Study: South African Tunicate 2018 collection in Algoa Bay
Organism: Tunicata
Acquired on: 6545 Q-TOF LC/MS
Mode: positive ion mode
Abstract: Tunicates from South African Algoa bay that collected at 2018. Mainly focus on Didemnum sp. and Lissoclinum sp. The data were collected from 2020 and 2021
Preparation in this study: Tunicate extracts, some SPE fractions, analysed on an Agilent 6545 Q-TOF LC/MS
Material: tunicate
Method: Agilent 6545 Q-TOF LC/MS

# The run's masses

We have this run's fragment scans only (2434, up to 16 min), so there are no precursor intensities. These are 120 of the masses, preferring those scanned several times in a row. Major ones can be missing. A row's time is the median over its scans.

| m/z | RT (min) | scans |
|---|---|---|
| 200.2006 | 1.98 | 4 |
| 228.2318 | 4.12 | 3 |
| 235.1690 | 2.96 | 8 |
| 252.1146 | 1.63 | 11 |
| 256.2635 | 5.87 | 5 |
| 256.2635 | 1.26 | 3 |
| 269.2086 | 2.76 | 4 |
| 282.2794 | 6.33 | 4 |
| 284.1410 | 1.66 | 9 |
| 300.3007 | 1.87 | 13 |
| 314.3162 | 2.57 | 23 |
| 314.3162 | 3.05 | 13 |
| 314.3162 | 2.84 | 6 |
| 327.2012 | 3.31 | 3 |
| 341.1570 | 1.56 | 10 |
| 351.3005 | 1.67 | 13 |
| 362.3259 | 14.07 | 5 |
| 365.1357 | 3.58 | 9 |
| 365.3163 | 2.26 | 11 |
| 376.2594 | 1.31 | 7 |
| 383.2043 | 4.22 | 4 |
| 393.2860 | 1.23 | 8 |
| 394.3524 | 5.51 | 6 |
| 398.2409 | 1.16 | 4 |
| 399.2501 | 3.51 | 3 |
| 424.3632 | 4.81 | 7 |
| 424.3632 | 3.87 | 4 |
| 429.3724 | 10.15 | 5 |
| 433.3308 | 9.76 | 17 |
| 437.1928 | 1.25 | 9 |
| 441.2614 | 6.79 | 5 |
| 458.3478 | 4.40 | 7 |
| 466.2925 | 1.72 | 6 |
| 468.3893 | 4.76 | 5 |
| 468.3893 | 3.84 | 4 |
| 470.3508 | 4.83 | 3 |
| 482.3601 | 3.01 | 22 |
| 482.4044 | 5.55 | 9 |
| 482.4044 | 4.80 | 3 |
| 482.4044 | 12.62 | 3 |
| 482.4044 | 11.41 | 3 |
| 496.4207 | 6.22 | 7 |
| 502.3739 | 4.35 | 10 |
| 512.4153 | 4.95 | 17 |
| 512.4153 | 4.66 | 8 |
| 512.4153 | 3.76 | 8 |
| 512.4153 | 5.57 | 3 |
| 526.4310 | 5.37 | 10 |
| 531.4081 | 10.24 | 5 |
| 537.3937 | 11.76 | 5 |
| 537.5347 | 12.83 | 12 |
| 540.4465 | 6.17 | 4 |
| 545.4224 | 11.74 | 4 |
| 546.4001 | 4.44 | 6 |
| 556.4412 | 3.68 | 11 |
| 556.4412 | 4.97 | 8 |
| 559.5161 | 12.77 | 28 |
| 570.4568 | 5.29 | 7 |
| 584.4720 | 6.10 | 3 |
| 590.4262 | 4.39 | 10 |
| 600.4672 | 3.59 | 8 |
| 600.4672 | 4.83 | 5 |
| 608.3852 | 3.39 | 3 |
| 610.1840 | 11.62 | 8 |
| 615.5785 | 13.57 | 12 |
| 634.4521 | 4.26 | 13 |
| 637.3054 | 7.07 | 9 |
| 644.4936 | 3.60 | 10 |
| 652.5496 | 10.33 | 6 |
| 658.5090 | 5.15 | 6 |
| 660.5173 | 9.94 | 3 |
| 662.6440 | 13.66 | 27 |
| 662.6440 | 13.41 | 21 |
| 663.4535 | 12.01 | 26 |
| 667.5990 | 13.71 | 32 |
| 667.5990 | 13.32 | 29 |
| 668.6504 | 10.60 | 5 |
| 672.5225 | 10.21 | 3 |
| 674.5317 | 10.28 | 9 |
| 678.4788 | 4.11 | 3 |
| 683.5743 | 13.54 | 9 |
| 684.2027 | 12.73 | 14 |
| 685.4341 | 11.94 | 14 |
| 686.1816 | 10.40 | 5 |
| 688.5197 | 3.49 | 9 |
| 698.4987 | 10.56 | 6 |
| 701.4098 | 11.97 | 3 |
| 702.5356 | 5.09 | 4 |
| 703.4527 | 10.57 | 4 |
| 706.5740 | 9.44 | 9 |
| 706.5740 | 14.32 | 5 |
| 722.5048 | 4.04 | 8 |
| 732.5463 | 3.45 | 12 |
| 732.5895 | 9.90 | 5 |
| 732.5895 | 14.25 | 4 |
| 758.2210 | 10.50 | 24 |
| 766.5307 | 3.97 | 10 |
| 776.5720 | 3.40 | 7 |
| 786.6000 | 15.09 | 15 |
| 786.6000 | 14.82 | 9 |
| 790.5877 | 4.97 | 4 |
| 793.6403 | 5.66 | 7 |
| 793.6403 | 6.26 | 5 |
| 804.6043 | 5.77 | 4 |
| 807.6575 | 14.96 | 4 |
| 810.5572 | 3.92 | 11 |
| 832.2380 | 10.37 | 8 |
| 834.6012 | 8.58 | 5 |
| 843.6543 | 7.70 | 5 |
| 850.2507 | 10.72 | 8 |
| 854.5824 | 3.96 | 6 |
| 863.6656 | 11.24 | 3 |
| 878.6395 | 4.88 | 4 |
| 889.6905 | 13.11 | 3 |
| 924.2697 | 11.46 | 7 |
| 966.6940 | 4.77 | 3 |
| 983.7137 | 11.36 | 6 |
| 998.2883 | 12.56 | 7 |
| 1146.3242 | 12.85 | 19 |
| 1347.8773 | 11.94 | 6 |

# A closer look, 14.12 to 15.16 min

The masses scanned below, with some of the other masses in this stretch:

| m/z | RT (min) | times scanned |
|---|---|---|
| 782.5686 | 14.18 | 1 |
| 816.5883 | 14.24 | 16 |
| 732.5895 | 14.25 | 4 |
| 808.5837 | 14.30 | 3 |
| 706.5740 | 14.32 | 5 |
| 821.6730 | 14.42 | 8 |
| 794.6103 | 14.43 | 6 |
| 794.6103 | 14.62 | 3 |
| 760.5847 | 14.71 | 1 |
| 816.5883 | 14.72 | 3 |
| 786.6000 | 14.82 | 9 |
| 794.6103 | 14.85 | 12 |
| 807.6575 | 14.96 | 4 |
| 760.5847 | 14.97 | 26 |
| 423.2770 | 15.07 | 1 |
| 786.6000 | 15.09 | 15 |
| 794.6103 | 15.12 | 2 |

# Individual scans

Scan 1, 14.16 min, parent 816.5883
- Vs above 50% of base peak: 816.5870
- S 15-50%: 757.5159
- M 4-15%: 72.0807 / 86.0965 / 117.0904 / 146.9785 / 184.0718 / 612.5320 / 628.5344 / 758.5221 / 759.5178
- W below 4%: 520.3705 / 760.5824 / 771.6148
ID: Neutral losses: C3H9N to 757.5159. Tentative composition C46H84NNaO7P+. Confidence 0.66.

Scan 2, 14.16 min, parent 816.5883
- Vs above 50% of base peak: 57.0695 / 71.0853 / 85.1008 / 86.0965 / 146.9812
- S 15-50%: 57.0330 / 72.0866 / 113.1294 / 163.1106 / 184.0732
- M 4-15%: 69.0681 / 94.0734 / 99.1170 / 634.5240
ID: Tentative composition C46H84NNaO7P+. Confidence 0.61.

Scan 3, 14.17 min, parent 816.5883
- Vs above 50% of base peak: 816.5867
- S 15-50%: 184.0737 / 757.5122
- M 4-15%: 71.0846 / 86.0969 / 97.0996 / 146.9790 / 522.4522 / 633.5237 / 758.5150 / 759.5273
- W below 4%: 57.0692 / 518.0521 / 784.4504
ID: Neutral losses: C3H9N to 757.5122. Ion C46H84NNaO7P+, likely [M+Na]+ of C46H84NO7P; structure open. Confidence 0.74.

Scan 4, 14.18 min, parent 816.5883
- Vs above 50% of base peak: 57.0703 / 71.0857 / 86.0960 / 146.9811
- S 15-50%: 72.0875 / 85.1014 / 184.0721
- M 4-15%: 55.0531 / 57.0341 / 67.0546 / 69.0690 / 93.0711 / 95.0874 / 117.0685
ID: Tentative composition C46H84NNaO7P+. Confidence 0.61.

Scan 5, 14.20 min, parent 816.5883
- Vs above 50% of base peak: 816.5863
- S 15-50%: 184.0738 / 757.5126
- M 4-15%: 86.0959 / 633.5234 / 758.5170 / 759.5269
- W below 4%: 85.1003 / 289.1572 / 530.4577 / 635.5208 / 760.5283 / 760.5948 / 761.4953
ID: Neutral losses: C3H9N to 757.5126. Tentative composition C46H84NNaO7P+. Confidence 0.66. Likely class: Glycerophospholipids.

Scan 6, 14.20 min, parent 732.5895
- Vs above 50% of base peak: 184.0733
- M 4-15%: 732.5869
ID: [M+H]+ of PC O-33:1, C41H82NO7P. This scan alone may not settle the call. Confidence 0.92.

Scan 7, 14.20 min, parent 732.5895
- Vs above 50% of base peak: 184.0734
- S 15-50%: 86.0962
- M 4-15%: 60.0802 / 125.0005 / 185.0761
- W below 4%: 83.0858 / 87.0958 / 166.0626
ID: Fragment formulas: 184.0734 C5H15NO4P+, 125.0005 C2H6O4P+, 86.0962 C5H12N+, 60.0802 C3H10N+. Level 3: PC O-33:1 | C41H82NO7P | [M+H]+. Sum composition; the individual chains are not resolved.

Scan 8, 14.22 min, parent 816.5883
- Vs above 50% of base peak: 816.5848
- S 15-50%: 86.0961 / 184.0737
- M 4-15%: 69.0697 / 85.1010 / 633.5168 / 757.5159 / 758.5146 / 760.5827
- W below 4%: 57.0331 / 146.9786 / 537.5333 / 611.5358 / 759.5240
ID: Neutral losses: C3H9N to 757.5159. Tentative composition C46H84NNaO7P+. This scan alone may not settle the call. Confidence 0.72.

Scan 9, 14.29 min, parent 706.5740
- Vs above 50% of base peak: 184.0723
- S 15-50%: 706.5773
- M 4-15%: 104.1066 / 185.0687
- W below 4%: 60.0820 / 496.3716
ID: [M+H]+ of PC O-31:0, C39H80NO7P (rule-based lipid annotation).

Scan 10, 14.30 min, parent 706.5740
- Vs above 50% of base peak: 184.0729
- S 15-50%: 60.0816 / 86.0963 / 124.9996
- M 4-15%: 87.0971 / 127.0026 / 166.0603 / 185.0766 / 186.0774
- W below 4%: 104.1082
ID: [M+H]+ of PC O-31:0, C39H80NO7P (rule-based lipid annotation).

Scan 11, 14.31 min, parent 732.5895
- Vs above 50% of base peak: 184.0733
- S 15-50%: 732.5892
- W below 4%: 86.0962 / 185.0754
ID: Ion C41H83NO7P+, likely [M+H]+ of C41H82NO7P; structure open. Confidence 0.99. Likely class: Glycerophospholipids.

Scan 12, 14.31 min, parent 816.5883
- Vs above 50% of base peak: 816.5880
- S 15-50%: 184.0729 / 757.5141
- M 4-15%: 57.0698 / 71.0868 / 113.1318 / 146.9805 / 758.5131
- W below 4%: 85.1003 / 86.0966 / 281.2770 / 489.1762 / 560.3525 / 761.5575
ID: Composition C46H84NNaO7P+; not identified further. This ion alone may not settle the call. Confidence 0.97.

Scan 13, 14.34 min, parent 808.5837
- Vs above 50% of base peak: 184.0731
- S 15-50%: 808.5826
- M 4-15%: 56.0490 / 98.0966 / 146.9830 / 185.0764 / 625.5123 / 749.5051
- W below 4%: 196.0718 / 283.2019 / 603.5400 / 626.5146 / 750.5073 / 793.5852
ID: Tentative composition C44H84NNaO8P+. This scan alone may not settle the call. Confidence 0.69.

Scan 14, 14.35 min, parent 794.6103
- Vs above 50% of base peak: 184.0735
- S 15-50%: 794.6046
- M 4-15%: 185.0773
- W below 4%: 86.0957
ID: Lipid: PC O-38:5 (C46H84NO7P, [M+H]+).

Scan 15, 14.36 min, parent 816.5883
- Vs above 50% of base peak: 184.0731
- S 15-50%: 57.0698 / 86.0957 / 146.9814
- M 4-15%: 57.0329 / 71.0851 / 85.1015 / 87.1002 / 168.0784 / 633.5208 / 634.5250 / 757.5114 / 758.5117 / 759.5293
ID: Composition C46H84NNaO7P+; not identified further. This ion alone may not settle the call. Confidence 0.97.

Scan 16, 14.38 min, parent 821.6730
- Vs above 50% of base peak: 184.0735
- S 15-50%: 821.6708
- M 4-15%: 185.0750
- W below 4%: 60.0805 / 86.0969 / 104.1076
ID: Composition C45H94N2O8P+; not identified further. Confidence 0.98.

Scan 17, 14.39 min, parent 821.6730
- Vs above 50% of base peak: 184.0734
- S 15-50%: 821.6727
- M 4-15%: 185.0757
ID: Composition C45H94N2O8P+; not identified further. Confidence 0.98.

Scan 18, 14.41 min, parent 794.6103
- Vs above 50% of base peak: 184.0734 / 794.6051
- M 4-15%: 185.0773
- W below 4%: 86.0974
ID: Ion C46H85NO7P+, likely [M+H]+ of C46H84NO7P; structure open. Confidence 0.96. Likely class: Glycerophospholipids.

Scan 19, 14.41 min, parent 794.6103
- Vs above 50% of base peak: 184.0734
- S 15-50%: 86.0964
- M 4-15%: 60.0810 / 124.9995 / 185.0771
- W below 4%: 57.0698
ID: Peaks explained: 184.0734 C5H15NO4P+, 124.9995 C2H6O4P+, 86.0964 C5H12N+, 60.0810 C3H10N+. [M+H]+ of PC O-38:5, C46H84NO7P (rule-based lipid annotation).

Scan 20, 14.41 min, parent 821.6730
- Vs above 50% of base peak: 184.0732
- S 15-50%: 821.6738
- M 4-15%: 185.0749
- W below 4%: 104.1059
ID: Composition C45H94N2O8P+; not identified further. Confidence 0.98.

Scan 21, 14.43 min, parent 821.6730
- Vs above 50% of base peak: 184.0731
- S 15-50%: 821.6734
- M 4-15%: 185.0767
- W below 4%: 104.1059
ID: Composition C45H94N2O8P+; not identified further. Confidence 0.98.

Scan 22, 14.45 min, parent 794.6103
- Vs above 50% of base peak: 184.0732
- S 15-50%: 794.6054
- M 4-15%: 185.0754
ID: ether phosphatidylcholine; PC O-38:5; C46H84NO7P; [M+H]+.

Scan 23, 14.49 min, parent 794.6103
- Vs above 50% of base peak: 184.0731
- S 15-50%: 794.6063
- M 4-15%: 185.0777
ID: ether phosphatidylcholine; PC O-38:5; C46H84NO7P; [M+H]+.

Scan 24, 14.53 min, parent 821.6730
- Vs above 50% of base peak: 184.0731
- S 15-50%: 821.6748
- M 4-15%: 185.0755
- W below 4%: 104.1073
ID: Composition C45H94N2O8P+; not identified further. Confidence 0.98.

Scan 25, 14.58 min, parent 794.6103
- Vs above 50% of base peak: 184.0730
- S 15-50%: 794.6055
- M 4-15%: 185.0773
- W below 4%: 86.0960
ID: Lipid: PC O-38:5 (C46H84NO7P, [M+H]+).

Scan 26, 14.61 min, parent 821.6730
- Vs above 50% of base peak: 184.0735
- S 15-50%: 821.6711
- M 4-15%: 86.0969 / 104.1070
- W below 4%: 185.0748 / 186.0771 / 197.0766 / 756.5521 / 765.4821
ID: Composition C45H94N2O8P+; not identified further. Confidence 0.98.

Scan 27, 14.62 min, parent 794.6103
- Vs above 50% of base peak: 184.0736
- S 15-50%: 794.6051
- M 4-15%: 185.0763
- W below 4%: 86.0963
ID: ether phosphatidylcholine; PC O-38:5; C46H84NO7P; [M+H]+.

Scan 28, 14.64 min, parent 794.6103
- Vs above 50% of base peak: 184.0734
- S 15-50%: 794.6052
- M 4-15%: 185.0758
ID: [M+H]+ of PC O-38:5, C46H84NO7P (rule-based lipid annotation).

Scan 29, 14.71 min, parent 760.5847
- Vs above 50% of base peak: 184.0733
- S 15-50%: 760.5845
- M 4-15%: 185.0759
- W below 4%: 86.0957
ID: Level 3: PC 34:1 | C42H82NO8P | [M+H]+.

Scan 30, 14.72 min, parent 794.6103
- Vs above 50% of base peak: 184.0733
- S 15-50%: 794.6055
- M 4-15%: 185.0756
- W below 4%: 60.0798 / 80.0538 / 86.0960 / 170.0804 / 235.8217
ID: Level 3: PC O-38:5 | C46H84NO7P | [M+H]+.

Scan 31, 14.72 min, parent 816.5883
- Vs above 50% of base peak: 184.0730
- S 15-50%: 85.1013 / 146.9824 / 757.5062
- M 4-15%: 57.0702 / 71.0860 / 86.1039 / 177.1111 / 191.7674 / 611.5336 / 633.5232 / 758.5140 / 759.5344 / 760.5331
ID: Composition C46H84NNaO7P+; not identified further. This ion alone may not settle the call. Confidence 0.97.

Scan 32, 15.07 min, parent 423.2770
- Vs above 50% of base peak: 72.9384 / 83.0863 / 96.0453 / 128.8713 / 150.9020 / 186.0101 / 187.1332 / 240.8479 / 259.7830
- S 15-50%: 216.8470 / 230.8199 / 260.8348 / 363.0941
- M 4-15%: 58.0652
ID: Fragments with one fitting formula: 83.0863 C6H11+, 58.0652 C3H8N+. Formula: undetermined. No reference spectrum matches.

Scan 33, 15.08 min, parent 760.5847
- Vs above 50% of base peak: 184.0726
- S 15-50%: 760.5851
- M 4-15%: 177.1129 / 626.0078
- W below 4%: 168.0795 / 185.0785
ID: phosphatidylcholine; PC 34:1; C42H82NO8P; [M+H]+.

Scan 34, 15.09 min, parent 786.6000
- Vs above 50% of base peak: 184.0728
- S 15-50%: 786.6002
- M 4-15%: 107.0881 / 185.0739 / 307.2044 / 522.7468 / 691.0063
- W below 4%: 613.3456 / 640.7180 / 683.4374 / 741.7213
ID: Fragments are those of a phosphatidylcholine. Mass fits PC 36:2, C44H84NO8P, as [M+H]+.

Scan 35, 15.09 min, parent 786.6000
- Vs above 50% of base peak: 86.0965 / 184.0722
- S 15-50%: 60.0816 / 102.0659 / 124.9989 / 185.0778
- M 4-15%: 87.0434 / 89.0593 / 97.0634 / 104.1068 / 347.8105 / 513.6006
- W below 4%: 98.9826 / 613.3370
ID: Lipid: PC 36:2 (C44H84NO8P, [M+H]+).

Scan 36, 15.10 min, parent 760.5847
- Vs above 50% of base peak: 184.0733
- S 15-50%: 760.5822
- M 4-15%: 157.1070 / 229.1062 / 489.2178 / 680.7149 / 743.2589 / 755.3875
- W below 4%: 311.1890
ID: Level 3: PC 34:1 | C42H82NO8P | [M+H]+. Only the total of carbons and double bonds is known.

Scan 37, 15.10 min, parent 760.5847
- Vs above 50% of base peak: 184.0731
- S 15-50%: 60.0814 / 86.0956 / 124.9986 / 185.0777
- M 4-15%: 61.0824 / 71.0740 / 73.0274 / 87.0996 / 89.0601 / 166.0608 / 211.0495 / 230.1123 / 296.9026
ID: Peaks explained: 184.0731 C5H15NO4P+, 86.0956 C5H12N+, 73.0274 C3H5O2+, 60.0814 C3H10N+. Level 3: PC 34:1 | C42H82NO8P | [M+H]+. Sum composition; the individual chains are not resolved.

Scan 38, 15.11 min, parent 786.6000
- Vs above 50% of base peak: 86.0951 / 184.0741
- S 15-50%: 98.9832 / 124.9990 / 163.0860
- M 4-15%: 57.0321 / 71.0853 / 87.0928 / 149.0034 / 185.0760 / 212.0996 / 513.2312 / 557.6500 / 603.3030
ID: Level 3: PC 36:2 | C44H84NO8P | [M+H]+.

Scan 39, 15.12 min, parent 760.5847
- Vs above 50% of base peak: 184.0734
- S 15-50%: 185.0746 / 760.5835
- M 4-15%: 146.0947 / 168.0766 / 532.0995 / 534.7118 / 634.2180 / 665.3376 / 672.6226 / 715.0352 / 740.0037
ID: PC 34:1, C42H82NO8P, [M+H]+; phosphatidylcholine by its class-specific fragments.

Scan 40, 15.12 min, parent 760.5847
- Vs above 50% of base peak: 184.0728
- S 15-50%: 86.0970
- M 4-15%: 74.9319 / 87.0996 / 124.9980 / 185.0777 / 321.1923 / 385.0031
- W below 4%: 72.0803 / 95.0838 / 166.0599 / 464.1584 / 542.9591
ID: Peaks explained: 184.0728 C5H15NO4P+, 86.0970 C5H12N+. Lipid: PC 34:1 (C42H82NO8P, [M+H]+).

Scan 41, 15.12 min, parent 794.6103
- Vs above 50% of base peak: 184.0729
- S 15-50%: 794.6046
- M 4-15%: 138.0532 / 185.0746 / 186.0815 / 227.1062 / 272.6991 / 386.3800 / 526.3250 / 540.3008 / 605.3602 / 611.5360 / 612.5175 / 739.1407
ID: [M+H]+ of PC O-38:5, C46H84NO7P (rule-based lipid annotation).

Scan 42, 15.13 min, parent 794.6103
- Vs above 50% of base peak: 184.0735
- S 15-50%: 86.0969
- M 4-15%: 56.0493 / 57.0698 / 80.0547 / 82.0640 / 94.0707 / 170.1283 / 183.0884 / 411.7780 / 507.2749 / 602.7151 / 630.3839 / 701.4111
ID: Level 3: PC O-38:5 | C46H84NO7P | [M+H]+.

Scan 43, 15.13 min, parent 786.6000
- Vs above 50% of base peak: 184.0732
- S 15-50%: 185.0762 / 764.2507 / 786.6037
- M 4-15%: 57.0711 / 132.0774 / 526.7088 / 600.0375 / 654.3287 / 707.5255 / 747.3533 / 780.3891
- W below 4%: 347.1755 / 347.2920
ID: Level 3: PC 36:2 | C44H84NO8P | [M+H]+. Sum composition; the individual chains are not resolved.

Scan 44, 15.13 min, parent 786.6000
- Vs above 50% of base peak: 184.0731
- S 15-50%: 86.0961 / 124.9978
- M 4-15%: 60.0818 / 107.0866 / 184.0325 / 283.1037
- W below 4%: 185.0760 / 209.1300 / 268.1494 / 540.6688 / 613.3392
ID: Assigned ions: 184.0731 C5H15NO4P+, 86.0961 C5H12N+. Lipid: PC 36:2 (C44H84NO8P, [M+H]+). Sum composition; the individual chains are not resolved.

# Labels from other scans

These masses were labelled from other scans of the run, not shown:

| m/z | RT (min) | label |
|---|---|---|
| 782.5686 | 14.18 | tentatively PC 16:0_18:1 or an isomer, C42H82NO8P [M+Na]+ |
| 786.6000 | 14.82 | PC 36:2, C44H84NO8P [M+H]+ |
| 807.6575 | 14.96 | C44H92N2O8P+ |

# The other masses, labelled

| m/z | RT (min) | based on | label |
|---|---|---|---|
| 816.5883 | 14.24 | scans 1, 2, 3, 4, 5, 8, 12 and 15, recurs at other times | probably C46H84NO7P [M+Na]+ (perhaps background, or a peak's tail) |
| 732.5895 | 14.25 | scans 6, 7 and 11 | likely PC O-33:1, C41H82NO7P [M+H]+ |
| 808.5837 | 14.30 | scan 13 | tentatively C44H84NNaO8P+ |
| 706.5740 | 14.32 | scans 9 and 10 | PC O-31:0, C39H80NO7P [M+H]+ |
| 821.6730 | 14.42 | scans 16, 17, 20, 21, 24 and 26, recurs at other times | C45H94N2O8P+ (perhaps background, or a peak's tail) |
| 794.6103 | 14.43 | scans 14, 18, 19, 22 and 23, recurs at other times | PC O-38:5, C46H84NO7P [M+H]+ (perhaps background, or a peak's tail) |
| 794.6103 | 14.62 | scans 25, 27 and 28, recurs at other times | PC O-38:5, C46H84NO7P [M+H]+ (perhaps background, or a peak's tail) |
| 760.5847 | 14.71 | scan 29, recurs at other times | PC 34:1, C42H82NO8P [M+H]+ (perhaps background, or a peak's tail) |
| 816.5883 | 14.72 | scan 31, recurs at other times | probably C46H84NNaO7P+ (perhaps background, or a peak's tail) |
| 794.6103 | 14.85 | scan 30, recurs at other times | PC O-38:5, C46H84NO7P [M+H]+ (perhaps background, or a peak's tail) |
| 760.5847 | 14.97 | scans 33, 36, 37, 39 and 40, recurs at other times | PC 34:1, C42H82NO8P [M+H]+ (perhaps background, or a peak's tail) |
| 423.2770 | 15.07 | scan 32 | unlabelled |
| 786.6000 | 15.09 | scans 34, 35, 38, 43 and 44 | PC 36:2, C44H84NO8P [M+H]+ |
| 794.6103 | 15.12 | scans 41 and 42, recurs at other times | PC O-38:5, C46H84NO7P [M+H]+ (perhaps background, or a peak's tail) |